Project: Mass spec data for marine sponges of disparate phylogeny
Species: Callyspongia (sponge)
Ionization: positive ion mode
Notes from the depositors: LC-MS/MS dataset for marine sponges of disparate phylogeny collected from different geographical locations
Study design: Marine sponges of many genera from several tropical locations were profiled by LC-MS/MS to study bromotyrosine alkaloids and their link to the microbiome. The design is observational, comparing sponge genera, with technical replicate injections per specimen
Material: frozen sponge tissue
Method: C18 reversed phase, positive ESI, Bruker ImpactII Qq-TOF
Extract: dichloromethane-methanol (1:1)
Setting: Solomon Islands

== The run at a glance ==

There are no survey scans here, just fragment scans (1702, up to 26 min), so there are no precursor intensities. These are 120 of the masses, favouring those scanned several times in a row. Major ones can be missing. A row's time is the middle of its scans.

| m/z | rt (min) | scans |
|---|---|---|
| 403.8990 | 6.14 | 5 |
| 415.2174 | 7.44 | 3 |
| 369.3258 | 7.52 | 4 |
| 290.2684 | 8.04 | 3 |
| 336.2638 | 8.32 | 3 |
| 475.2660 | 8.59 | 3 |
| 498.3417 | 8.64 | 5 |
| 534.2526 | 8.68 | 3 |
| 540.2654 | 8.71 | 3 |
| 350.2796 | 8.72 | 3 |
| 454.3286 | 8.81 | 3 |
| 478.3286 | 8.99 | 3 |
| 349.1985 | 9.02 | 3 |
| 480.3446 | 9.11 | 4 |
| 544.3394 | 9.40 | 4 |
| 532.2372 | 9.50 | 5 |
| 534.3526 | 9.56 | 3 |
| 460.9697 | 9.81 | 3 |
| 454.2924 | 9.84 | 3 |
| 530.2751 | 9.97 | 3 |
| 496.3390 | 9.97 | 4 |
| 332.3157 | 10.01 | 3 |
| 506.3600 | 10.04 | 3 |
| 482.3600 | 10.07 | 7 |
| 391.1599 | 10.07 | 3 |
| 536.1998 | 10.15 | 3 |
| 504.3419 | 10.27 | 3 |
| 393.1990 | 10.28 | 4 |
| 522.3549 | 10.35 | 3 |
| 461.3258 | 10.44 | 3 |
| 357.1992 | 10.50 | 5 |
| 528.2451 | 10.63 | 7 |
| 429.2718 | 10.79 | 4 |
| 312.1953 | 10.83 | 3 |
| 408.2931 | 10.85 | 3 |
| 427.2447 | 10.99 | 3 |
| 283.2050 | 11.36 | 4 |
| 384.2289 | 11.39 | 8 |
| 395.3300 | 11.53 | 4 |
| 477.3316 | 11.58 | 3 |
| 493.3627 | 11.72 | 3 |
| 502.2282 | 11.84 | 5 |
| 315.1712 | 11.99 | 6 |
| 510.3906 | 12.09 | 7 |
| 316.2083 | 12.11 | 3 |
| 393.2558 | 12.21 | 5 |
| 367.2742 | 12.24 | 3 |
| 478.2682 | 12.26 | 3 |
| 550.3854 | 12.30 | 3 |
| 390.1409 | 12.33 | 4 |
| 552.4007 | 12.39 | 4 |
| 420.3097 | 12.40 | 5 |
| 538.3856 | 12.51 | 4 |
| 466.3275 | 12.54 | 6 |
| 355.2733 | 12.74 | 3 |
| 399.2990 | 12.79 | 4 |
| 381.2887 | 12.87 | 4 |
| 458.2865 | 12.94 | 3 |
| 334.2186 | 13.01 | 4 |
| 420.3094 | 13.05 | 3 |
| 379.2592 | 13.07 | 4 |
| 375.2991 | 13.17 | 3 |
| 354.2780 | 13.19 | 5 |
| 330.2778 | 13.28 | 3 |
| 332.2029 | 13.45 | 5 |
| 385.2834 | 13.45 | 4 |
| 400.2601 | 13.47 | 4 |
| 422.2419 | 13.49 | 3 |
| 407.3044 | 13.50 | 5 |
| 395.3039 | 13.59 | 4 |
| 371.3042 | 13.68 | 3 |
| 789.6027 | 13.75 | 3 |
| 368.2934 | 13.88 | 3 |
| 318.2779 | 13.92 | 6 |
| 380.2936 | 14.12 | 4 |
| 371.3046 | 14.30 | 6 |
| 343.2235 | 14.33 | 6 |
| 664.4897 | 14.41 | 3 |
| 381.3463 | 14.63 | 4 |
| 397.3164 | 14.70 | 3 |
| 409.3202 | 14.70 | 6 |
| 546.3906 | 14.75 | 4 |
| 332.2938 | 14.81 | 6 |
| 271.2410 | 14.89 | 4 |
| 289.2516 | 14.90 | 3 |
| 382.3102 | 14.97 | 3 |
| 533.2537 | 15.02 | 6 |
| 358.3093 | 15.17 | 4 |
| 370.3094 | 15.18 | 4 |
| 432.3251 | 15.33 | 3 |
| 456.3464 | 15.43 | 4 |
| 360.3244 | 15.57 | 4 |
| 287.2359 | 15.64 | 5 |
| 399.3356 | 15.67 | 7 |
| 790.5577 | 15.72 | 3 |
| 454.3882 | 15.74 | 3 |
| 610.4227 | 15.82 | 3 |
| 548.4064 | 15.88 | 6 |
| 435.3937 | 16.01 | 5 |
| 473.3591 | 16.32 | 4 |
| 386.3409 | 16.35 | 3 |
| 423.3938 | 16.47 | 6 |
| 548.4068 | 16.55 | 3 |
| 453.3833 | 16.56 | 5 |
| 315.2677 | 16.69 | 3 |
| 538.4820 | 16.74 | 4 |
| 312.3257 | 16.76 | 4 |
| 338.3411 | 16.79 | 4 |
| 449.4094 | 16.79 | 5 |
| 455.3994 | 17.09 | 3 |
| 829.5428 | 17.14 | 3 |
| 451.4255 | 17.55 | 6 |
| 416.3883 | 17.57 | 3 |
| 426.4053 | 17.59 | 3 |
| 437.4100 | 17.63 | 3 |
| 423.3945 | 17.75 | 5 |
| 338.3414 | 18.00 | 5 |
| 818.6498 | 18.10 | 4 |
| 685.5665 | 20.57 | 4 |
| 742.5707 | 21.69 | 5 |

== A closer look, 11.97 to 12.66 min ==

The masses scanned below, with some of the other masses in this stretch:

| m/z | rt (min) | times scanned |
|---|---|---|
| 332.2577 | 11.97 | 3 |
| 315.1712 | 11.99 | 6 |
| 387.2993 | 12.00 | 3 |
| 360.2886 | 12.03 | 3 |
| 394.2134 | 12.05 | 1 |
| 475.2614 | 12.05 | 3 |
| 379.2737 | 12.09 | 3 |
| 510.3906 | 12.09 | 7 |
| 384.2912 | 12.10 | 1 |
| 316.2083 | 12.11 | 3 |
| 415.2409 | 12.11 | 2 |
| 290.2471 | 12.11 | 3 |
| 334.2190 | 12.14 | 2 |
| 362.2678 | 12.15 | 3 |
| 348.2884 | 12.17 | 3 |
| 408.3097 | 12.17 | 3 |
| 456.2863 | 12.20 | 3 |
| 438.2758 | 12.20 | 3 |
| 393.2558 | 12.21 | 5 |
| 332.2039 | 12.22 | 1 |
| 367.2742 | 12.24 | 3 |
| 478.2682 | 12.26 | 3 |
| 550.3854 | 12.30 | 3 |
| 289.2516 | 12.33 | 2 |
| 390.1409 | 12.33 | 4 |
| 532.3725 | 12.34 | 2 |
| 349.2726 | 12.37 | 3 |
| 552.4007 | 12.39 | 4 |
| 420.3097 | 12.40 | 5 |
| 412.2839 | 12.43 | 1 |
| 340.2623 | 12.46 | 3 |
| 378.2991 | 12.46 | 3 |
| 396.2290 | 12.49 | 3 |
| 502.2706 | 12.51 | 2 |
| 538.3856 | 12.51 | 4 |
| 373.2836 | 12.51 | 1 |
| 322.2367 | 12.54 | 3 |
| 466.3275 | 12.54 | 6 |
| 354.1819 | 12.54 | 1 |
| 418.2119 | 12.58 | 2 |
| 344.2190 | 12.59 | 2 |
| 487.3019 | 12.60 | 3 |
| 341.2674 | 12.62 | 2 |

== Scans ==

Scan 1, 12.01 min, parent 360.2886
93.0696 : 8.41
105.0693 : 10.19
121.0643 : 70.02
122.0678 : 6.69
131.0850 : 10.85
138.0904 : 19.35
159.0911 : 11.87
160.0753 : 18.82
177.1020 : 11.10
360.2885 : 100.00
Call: Likely formula C23H37NO2 ([M+H]+, ion C23H38NO2+).
Fragment ions: 360.2885 C23H38NO2+ precursor; 160.0753 C10H10NO+; 138.0904 C8H12NO+; 131.0850 C10H11+; 121.0643 C8H9O+; 105.0693 C8H9+; 93.0696 C7H9+

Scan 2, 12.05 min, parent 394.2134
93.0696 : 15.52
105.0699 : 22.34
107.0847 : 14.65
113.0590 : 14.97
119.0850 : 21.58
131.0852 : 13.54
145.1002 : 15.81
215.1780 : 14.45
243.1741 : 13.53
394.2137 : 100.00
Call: Low-mass fragments fit 145.1002 C11H13+, 131.0852 C10H11+, 119.0850 C9H11+, 107.0847 C8H11+, 105.0699 C8H9+, 93.0696 C7H9+. Candidate ion formulas, none certain: C21H33NO4P+ 0.17. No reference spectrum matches.

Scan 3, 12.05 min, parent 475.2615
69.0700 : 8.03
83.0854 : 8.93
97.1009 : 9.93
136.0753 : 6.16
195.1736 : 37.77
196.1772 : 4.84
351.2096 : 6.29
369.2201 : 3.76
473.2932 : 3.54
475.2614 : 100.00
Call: Candidate ion formulas, none certain: C26H39N2O4S+ 0.51. The first would be C26H38N2O4S as [M+H]+. If C26H39N2O4S+: assigned product ions: 369.2201 C19H33N2O3S+, 351.2096 C19H31N2O2S+, 195.1736 C13H23O+, 136.0753 C8H10NO+, 97.1009 C7H13+, 83.0854 C6H11+, 69.0700 C5H9+. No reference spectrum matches.

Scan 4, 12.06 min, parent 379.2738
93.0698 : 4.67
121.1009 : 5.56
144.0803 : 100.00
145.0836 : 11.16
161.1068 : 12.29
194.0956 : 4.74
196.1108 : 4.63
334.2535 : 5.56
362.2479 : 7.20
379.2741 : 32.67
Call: Likely formula C25H34N2O ([M+H]+, ion C25H35N2O+).
Fragment ions: 379.2741 C25H35N2O+ precursor; 362.2479 C25H32NO+; 334.2535 C24H32N+; 196.1108 C14H14N+; 194.0956 C14H12N+; 161.1068 C10H13N2+; 144.0803 C10H10N+; 121.1009 C9H13+; 93.0698 C7H9+

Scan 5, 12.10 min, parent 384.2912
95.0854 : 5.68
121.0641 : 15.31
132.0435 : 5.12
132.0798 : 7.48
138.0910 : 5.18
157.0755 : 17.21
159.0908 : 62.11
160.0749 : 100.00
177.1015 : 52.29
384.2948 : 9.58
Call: Low-mass fragments fit 159.0908 C10H11N2+, 157.0755 C10H9N2+, 132.0798 C9H10N+, 95.0854 C7H11+. Formula: undetermined. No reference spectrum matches.

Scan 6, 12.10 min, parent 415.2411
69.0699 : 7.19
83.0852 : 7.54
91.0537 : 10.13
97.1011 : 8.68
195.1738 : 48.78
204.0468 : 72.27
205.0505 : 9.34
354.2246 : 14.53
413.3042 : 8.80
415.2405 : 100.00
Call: Low-mass fragments fit 97.1011 C7H13+, 91.0537 C7H7+, 83.0852 C6H11+, 69.0699 C5H9+. Candidate ion formulas, none certain: C24H35N2O2S+ 0.27. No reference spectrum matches.

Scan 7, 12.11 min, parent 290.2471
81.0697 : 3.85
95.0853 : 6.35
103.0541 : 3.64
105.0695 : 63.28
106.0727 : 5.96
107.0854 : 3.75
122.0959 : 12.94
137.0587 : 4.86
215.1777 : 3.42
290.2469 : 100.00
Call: Likely formula C19H31NO ([M+H]+, ion C19H32NO+). Likely class: Fatty Acyls.
Possible structures for C19H31NO [M+H]+ (probability): N-(2-phenylethyl)undecanamide, CCCCCCCCCCC(=O)NCCc1ccccc1 (in silico), p=0.17; something else, p=0.83
Fragment ions: 215.1777 C16H23+; 122.0959 C8H12N+; 107.0854 C8H11+; 105.0695 C8H9+; 103.0541 C8H7+; 95.0853 C7H11+; 81.0697 C6H9+

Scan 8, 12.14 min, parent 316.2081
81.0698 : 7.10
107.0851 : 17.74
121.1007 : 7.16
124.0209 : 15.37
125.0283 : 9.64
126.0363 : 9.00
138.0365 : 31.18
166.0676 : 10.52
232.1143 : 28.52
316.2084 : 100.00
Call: Tentative composition C20H30NS+.
Fragment ions: 316.2084 C20H30NS+ precursor; 232.1143 C14H18NS+; 166.0676 C9H12NS+; 138.0365 C7H8NS+; 126.0363 C6H8NS+; 125.0283 C6H7NS+•; 124.0209 C6H6NS+; 121.1007 C9H13+; 107.0851 C8H11+; 81.0698 C6H9+

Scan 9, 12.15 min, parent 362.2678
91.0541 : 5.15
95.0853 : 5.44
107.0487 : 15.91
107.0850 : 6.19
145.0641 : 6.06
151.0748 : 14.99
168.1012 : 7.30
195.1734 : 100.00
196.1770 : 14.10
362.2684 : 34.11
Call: Ion formula C22H36NO3+; adduct and structure open.
Fragment ions: 362.2684 C22H36NO3+ precursor; 195.1734 C13H23O+; 168.1012 C9H14NO2+; 151.0748 C9H11O2+; 145.0641 C10H9O+; 107.0850 C8H11+; 107.0487 C7H7O+; 95.0853 C7H11+; 91.0541 C7H7+

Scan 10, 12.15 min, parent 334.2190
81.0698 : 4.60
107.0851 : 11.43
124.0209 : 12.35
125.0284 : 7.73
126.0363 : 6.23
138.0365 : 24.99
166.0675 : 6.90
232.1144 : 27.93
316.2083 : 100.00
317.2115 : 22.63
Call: Tentative composition C20H32NOS+.
Fragment ions: 316.2083 C20H30NS+; 232.1144 C14H18NS+; 166.0675 C9H12NS+; 138.0365 C7H8NS+; 126.0363 C6H8NS+; 124.0209 C6H6NS+; 107.0851 C8H11+; 81.0698 C6H9+

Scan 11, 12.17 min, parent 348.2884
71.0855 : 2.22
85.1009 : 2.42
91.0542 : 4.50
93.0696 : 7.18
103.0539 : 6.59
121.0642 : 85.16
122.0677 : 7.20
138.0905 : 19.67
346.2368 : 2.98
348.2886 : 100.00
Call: Ion formula C22H38NO2+; adduct and structure open.
Fragment ions: 348.2886 C22H38NO2+ precursor; 138.0905 C8H12NO+; 121.0642 C8H9O+; 103.0539 C8H7+; 93.0696 C7H9+; 91.0542 C7H7+

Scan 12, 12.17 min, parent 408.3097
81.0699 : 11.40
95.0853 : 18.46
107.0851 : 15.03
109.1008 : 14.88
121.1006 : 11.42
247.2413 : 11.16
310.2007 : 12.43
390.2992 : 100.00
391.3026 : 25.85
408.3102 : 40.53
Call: Likely formula C24H41NO4 ([M+H]+, ion C24H42NO4+).
Fragment ions: 408.3102 C24H42NO4+ precursor; 390.2992 C24H40NO3+; 310.2007 C17H28NO4+; 247.2413 C18H31+; 121.1006 C9H13+; 109.1008 C8H13+; 107.0851 C8H11+; 95.0853 C7H11+; 81.0699 C6H9+

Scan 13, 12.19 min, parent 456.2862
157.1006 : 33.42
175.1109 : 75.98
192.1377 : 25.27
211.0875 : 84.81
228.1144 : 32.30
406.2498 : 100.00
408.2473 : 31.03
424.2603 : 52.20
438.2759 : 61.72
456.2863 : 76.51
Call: Tentative composition C25H43ClNO4+.
Fragment ions: 456.2863 C25H43ClNO4+ precursor; 438.2759 C25H41ClNO3+; 424.2603 C24H39ClNO3+; 406.2498 C24H37ClNO2+; 228.1144 C12H19ClNO+; 211.0875 C12H16ClO+; 192.1377 C12H18NO+; 175.1109 C12H15O+; 157.1006 C12H13+

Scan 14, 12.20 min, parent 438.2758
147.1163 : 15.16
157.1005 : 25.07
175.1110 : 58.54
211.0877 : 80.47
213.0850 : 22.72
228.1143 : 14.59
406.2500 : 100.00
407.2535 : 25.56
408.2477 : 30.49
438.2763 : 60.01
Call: Likely formula C25H40ClNO3 ([M+H]+, ion C25H41ClNO3+). Likely class: Prenol lipids.
Fragment ions: 438.2763 C25H41ClNO3+ precursor; 406.2500 C24H37ClNO2+; 228.1143 C12H19ClNO+; 211.0877 C12H16ClO+; 175.1110 C12H15O+; 157.1005 C12H13+; 147.1163 C11H15+

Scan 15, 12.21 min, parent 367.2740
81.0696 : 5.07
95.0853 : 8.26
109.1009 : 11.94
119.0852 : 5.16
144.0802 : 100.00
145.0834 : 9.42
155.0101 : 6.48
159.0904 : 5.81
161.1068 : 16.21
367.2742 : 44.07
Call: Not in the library, but it fragments like FA 16:1 amide of tryptamine offset by -30.0470 = -C2H6. That gives C24H34N2O ([M+H]+). The formula is firmer than the structure.
Fragment ions: 367.2742 C24H35N2O+ precursor; 161.1068 C10H13N2+; 144.0802 C10H10N+; 119.0852 C9H11+; 109.1009 C8H13+; 95.0853 C7H11+; 81.0696 C6H9+

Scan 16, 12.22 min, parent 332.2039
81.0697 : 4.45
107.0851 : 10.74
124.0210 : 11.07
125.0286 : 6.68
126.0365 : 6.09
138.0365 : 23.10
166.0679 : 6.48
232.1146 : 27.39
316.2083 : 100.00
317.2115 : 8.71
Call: Tentative composition C20H30NOS+.

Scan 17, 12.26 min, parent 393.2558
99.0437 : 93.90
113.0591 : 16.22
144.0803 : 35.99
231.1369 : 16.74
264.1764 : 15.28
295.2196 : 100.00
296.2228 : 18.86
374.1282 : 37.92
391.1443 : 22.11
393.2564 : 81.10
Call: Low-mass fragments fit 144.0803 C10H10N+. Formula: undetermined. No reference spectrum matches.

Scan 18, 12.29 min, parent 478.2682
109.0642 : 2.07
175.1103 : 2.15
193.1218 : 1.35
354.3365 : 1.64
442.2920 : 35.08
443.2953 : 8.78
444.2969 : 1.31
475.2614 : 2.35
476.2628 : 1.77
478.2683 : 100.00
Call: Likely formula C25H42ClNO4 ([M+Na]+, ion C25H42ClNNaO4+). A better scan would help confirm this.
Fragment ions: 442.2920 C25H41NNaO4+; 109.0642 C7H9O+

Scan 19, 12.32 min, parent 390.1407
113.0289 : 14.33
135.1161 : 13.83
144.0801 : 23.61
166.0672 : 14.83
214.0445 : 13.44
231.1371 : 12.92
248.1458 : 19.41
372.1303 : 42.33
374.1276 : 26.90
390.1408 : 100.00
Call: Mass differences fit H2O to 372.1303. Low-mass fragments fit 144.0801 C10H10N+, 135.1161 C10H15+. Formula: undetermined. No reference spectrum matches.

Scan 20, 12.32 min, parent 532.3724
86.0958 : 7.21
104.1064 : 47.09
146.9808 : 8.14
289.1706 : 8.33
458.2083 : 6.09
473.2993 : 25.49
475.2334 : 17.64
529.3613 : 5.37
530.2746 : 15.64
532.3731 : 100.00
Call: Likely formula C26H56NO6P ([M+Na]+, ion C26H56NNaO6P+).
Fragment ions: 532.3731 C26H56NNaO6P+ precursor; 473.2993 C23H47NaO6P+; 146.9808 C2H5NaO4P+; 104.1064 C5H14NO+; 86.0958 C5H12N+

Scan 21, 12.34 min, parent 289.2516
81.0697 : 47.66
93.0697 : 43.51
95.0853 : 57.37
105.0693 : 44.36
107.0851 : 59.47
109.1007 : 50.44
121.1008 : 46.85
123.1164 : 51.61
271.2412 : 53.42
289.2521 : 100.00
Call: Ion formula C20H33O+; adduct and structure open.
Fragment ions: 289.2521 C20H33O+ precursor; 271.2412 C20H31+; 123.1164 C9H15+; 121.1008 C9H13+; 109.1007 C8H13+; 107.0851 C8H11+; 105.0693 C8H9+; 95.0853 C7H11+; 93.0697 C7H9+; 81.0697 C6H9+

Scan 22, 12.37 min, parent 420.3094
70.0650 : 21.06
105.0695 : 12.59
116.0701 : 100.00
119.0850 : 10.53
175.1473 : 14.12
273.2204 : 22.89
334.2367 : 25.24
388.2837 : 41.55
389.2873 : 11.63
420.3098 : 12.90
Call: Likely formula C25H41NO4 ([M+H]+, ion C25H42NO4+).
Fragment ions: 420.3098 C25H42NO4+ precursor; 388.2837 C24H38NO3+; 334.2367 C20H32NO3+; 273.2204 C19H29O+; 175.1473 C13H19+; 119.0850 C9H11+; 116.0701 C5H10NO2+; 105.0695 C8H9+; 70.0650 C4H8N+

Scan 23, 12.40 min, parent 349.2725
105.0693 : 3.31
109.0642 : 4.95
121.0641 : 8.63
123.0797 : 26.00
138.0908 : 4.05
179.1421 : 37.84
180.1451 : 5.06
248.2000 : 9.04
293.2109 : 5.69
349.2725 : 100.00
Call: Likely formula C22H36O3 ([M+H]+, ion C22H37O3+).
Possible structures for C22H36O3 [M+H]+ (probability): 12,15-Epoxy-13,14-dimethyleicosa-10,12,14-trienoic acid, CCCCCc1oc(C=CCCCCCCCCC(=O)O)c(C)c1C, p=0.47; something else, p=0.53
Fragment ions: 349.2725 C22H37O3+ precursor; 293.2109 C18H29O3+; 179.1421 C12H19O+; 123.0797 C8H11O+; 121.0641 C8H9O+; 109.0642 C7H9O+; 105.0693 C8H9+

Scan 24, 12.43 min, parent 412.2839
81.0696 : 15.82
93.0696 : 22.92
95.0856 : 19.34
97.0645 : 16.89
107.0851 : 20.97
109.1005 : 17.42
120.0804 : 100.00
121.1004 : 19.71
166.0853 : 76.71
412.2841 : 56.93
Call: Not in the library, but it fragments like FA 18:3 amide of phenylalanine offset by -14.0157 = -CH2. Formula C26H37NO3, [M+H]+. Treat the relationship as a lead only.
Fragment ions: 412.2841 C26H38NO3+ precursor; 166.0853 C9H12NO2+; 121.1004 C9H13+; 120.0804 C8H10N+; 109.1005 C8H13+; 107.0851 C8H11+; 95.0856 C7H11+; 93.0696 C7H9+; 81.0696 C6H9+

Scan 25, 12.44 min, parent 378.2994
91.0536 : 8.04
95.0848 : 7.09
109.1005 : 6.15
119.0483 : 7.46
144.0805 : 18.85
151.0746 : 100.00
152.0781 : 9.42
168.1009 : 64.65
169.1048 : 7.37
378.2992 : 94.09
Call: Ion formula C23H40NO3+; adduct and structure open. Likely class: Phenols.
Fragment ions: 378.2992 C23H40NO3+ precursor; 168.1009 C9H14NO2+; 151.0746 C9H11O2+; 144.0805 C10H10N+; 119.0483 C8H7O+; 109.1005 C8H13+; 95.0848 C7H11+; 91.0536 C7H7+

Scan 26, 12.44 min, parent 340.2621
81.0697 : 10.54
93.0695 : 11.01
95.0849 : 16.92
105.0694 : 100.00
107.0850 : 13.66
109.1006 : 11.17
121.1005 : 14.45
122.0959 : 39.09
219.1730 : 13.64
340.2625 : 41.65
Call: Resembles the [M+H]+ spectrum of FA 18:3 amide of phenethylamine (m/z 382.3104); the precursor differs by -C3H6. So [M+H]+ of C23H33NO. Probably C3H6 fewer (shorter chain); the site is not known. The link is tentative.
Fragment ions: 340.2625 C23H34NO+ precursor; 219.1730 C15H23O+; 122.0959 C8H12N+; 121.1005 C9H13+; 109.1006 C8H13+; 107.0850 C8H11+; 105.0694 C8H9+; 95.0849 C7H11+; 93.0695 C7H9+; 81.0697 C6H9+

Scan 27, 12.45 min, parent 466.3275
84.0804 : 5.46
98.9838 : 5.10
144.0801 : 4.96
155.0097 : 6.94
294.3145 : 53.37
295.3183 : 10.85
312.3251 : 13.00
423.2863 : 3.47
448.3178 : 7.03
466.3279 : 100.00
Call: Likely formula C23H48NO6P ([M+H]+, ion C23H49NO6P+). Likely class: Glycerophospholipids.
Possible structures for C23H48NO6P [M+H]+ (probability): CCCCCCCCC=CCCCCCCCCNCCOP(=O)(O)OCC(O)CO (in silico), p=0.09; something else, p=0.91
Fragment ions: 466.3279 C23H49NO6P+ precursor; 448.3178 C23H47NO5P+; 423.2863 C21H44O6P+; 312.3251 C20H42NO+; 294.3145 C20H40N+; 155.0097 C3H8O5P+; 144.0801 C10H10N+; 98.9838 H4O4P+; 84.0804 C5H10N+

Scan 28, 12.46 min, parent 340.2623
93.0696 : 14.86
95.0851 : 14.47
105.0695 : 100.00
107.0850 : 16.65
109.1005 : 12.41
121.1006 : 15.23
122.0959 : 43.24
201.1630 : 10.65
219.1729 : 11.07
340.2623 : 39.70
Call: Likely formula C23H33NO ([M+H]+, ion C23H34NO+).
Fragment ions: 340.2623 C23H34NO+ precursor; 219.1729 C15H23O+; 201.1630 C15H21+; 122.0959 C8H12N+; 121.1006 C9H13+; 109.1005 C8H13+; 107.0850 C8H11+; 105.0695 C8H9+; 95.0851 C7H11+; 93.0696 C7H9+

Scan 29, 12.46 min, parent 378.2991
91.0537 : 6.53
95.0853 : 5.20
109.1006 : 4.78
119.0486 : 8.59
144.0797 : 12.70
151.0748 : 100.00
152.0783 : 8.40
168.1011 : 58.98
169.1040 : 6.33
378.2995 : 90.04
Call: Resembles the [M+H-H2O]+ spectrum of 3-hydroxytetradecanoyl 3-methoxytyramine (CCCCCCCCCCCC(O)CC(=O)NCCc1ccc(O)c(OC)c1, m/z 376.2846); the precursor differs by +H2. That gives C23H40NO3+. Most simply two more hydrogens (a reduced form), position undetermined. The formula is firmer than the structure.
Fragment ions: 378.2995 C23H40NO3+ precursor; 168.1011 C9H14NO2+; 151.0748 C9H11O2+; 119.0486 C8H7O+; 109.1006 C8H13+; 95.0853 C7H11+; 91.0537 C7H7+

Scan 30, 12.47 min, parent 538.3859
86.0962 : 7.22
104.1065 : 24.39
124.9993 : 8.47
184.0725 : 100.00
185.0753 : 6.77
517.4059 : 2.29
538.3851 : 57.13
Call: LPC 19:0, C27H56NO7P, [M+H]+; lysophosphatidylcholine by its class-specific fragments.
Fragment ions: 538.3851 C27H57NO7P+ precursor; 184.0725 C5H15NO4P+; 124.9993 C2H6O4P+; 104.1065 C5H14NO+; 86.0962 C5H12N+

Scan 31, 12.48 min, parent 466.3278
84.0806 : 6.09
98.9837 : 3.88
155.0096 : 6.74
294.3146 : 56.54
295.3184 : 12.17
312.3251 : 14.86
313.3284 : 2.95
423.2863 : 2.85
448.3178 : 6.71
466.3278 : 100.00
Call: Likely formula C23H48NO6P ([M+H]+, ion C23H49NO6P+).
Possible structures for C23H48NO6P [M+H]+ (probability): CCCCCCCCC=CCCCCCCCCNCCOP(=O)(O)OCC(O)CO (in silico), p=0.09; something else, p=0.91
Fragment ions: 466.3278 C23H49NO6P+ precursor; 448.3178 C23H47NO5P+; 423.2863 C21H44O6P+; 312.3251 C20H42NO+; 294.3146 C20H40N+; 155.0096 C3H8O5P+; 98.9837 H4O4P+; 84.0806 C5H10N+

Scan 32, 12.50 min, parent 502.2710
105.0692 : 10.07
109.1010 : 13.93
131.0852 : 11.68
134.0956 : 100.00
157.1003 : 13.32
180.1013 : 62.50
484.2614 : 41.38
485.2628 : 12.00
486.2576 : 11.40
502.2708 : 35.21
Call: Mass differences fit H2O to 484.2614. Low-mass fragments fit 157.1003 C12H13+, 134.0956 C9H12N+, 131.0852 C10H11+, 109.1010 C8H13+, 105.0692 C8H9+. Candidate ion formulas, none certain: C27H40N3O4S+ 0.34. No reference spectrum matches.

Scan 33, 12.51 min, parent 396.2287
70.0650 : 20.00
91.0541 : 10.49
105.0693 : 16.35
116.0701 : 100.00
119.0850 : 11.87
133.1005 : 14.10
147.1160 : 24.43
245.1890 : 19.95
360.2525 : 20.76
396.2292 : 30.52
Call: Candidate ion formulas, none certain: C21H35NO4P+ 0.67. The first would be C21H34NO4P as [M+H]+. If C21H35NO4P+: peaks explained: 245.1890 C17H25O+, 147.1160 C11H15+, 133.1005 C10H13+, 119.0850 C9H11+, 105.0693 C8H9+, 91.0541 C7H7+, 70.0650 C4H8N+. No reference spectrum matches.

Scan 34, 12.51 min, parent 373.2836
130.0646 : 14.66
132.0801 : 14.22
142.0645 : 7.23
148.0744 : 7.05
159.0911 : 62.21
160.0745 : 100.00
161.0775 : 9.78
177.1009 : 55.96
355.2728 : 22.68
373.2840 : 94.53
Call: Likely formula C23H36N2O2 ([M+H]+, ion C23H37N2O2+).
Possible structures for C23H36N2O2 [M+H]+ (probability): N-[2-(5-hydroxy-1H-indol-3-yl)ethyl]tridecanamide, CCCCCCCCCCCCC(=O)NCCc1c[nH]c2ccc(O)cc12 (in silico), p=0.17; something else, p=0.83
Fragment ions: 373.2840 C23H37N2O2+ precursor; 355.2728 C23H35N2O+; 177.1009 C10H13N2O+; 160.0745 C10H10NO+; 159.0911 C10H11N2+; 142.0645 C10H8N+; 132.0801 C9H10N+; 130.0646 C9H8N+

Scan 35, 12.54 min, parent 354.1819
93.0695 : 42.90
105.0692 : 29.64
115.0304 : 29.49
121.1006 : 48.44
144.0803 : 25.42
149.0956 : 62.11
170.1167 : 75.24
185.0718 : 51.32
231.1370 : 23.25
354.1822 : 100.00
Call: Tentative composition C19H29ClNO3+.
Fragment ions: 354.1822 C19H29ClNO3+ precursor; 231.1370 C15H19O2+; 185.0718 C10H14ClO+; 170.1167 C9H16NO2+; 149.0956 C10H13O+; 144.0803 C10H10N+; 121.1006 C9H13+; 115.0304 C6H8Cl+; 105.0692 C8H9+; 93.0695 C7H9+

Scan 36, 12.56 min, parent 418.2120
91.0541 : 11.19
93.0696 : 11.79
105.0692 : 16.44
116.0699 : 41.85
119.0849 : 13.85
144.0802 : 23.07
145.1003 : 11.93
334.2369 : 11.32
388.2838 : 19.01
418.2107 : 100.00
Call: Low-mass fragments fit 145.1003 C11H13+, 144.0802 C10H10N+, 119.0849 C9H11+, 116.0699 C5H10NO2+, 105.0692 C8H9+, 93.0696 C7H9+, 91.0541 C7H7+. Formula: undetermined. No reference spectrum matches.

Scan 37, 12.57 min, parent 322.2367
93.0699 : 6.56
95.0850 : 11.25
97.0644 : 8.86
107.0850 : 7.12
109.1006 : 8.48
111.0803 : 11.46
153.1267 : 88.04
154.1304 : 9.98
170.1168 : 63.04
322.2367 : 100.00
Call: Ion formula C19H32NO3+; adduct and structure open.
Fragment ions: 322.2367 C19H32NO3+ precursor; 170.1168 C9H16NO2+; 153.1267 C10H17O+; 111.0803 C7H11O+; 109.1006 C8H13+; 107.0850 C8H11+; 97.0644 C6H9O+; 95.0850 C7H11+; 93.0699 C7H9+

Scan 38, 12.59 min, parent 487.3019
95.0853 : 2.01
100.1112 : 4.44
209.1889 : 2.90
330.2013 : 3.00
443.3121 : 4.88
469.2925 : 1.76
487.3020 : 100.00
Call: Tentative composition C27H44NaO6+.
Fragment ions: 487.3020 C27H44NaO6+ precursor; 469.2925 C27H42NaO5+; 443.3121 C26H44NaO4+; 209.1889 C14H25O+; 95.0853 C7H11+

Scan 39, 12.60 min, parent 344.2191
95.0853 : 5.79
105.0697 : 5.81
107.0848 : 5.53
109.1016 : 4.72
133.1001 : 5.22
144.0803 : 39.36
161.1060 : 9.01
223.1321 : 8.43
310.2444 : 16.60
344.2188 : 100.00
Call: Ion formula C19H31NNaO3+; adduct and structure open. Another ion of the same compound would help confirm this.
Fragment ions: 344.2188 C19H31NNaO3+ precursor; 223.1321 C13H19O3+; 144.0803 C10H10N+; 133.1001 C10H13+; 109.1016 C8H13+; 107.0848 C8H11+; 105.0697 C8H9+; 95.0853 C7H11+

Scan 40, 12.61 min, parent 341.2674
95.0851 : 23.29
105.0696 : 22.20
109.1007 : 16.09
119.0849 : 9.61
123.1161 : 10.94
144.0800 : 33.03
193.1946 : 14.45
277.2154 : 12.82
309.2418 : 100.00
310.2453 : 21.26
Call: Likely formula C20H36O4 ([M+H]+, ion C20H37O4+).
Fragment ions: 309.2418 C19H33O3+; 277.2154 C18H29O2+; 193.1946 C14H25+; 123.1161 C9H15+; 119.0849 C9H11+; 109.1007 C8H13+; 105.0696 C8H9+; 95.0851 C7H11+

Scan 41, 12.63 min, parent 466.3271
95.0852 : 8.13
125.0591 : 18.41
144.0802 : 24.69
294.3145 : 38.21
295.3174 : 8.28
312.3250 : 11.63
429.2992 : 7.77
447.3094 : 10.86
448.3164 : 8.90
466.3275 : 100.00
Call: Tentative composition C23H49NO6P+.
Possible structures for C23H48NO6P [M+H]+ (probability): CCCCCCCCC=CCCCCCCCCC(CN)OP(=O)(O)OCC(O)CO, p=0.15; something else, p=0.85
Fragment ions: 466.3275 C23H49NO6P+ precursor; 448.3164 C23H47NO5P+; 312.3250 C20H42NO+; 294.3145 C20H40N+; 144.0802 C10H10N+; 125.0591 C7H9O2+; 95.0852 C7H11+

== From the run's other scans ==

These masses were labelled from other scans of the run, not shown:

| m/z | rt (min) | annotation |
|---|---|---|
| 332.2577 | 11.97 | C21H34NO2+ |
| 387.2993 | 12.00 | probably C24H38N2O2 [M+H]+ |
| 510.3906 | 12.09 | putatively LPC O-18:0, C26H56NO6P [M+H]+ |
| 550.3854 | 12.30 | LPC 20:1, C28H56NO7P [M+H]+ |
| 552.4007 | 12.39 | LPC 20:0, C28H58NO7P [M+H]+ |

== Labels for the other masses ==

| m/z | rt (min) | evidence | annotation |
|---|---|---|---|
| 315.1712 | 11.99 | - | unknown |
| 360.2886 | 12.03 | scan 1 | probably C23H37NO2 [M+H]+ |
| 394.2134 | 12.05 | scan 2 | unknown |
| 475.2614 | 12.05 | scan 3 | unknown |
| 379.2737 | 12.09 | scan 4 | probably C25H34N2O [M+H]+ |
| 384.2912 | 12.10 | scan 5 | unknown |
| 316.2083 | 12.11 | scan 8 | tentatively C20H30NS+ |
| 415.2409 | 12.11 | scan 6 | unknown |
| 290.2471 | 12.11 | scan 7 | probably C19H31NO [M+H]+ |
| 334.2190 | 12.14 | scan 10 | tentatively C20H32NOS+ |
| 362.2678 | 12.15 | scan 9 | C22H36NO3+ |
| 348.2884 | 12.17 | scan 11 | C22H38NO2+ |
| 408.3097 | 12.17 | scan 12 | probably C24H41NO4 [M+H]+ |
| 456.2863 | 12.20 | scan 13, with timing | probably [M+H]+ of the molecule that gives 478.2682 (C25H42ClNO4) |
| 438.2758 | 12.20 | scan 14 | probably C25H40ClNO3 [M+H]+ |
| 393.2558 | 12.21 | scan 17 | unknown |
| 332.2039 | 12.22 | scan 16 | tentatively C20H30NOS+ |
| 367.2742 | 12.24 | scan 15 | probably C24H34N2O [M+H]+ |
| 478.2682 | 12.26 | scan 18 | probably C25H42ClNO4 [M+Na]+ |
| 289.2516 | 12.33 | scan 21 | C20H33O+ |
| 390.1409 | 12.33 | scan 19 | unknown |
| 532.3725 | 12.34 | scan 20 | probably C26H56NO6P [M+Na]+ |
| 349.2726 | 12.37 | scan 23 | probably C22H36O3 [M+H]+ |
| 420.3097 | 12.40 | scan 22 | probably C25H41NO4 [M+H]+ |
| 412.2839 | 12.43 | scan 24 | probably C26H37NO3 [M+H]+ |
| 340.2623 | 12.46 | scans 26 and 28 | probably C23H33NO [M+H]+ |
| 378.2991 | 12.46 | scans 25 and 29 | C23H40NO3+ |
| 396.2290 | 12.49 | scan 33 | unknown |
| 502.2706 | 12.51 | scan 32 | unknown |
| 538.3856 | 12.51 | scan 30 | LPC 19:0, C27H56NO7P [M+H]+ |
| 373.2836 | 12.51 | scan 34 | probably C23H36N2O2 [M+H]+ |
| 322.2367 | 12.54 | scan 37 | C19H32NO3+ |
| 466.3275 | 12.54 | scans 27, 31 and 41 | probably C23H48NO6P [M+H]+ |
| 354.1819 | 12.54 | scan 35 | tentatively C19H29ClNO3+ |
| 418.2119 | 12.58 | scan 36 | unknown |
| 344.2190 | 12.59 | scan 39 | probably C19H31NNaO3+ |
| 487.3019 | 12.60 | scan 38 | tentatively C27H44NaO6+ |
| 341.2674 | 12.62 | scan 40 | probably C20H36O4 [M+H]+ |

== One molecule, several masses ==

- At 12.26 min, 2 masses probably come from one molecule, C25H42ClNO4: 478.2682 [M+Na]+ and 456.2863 [M+H]+.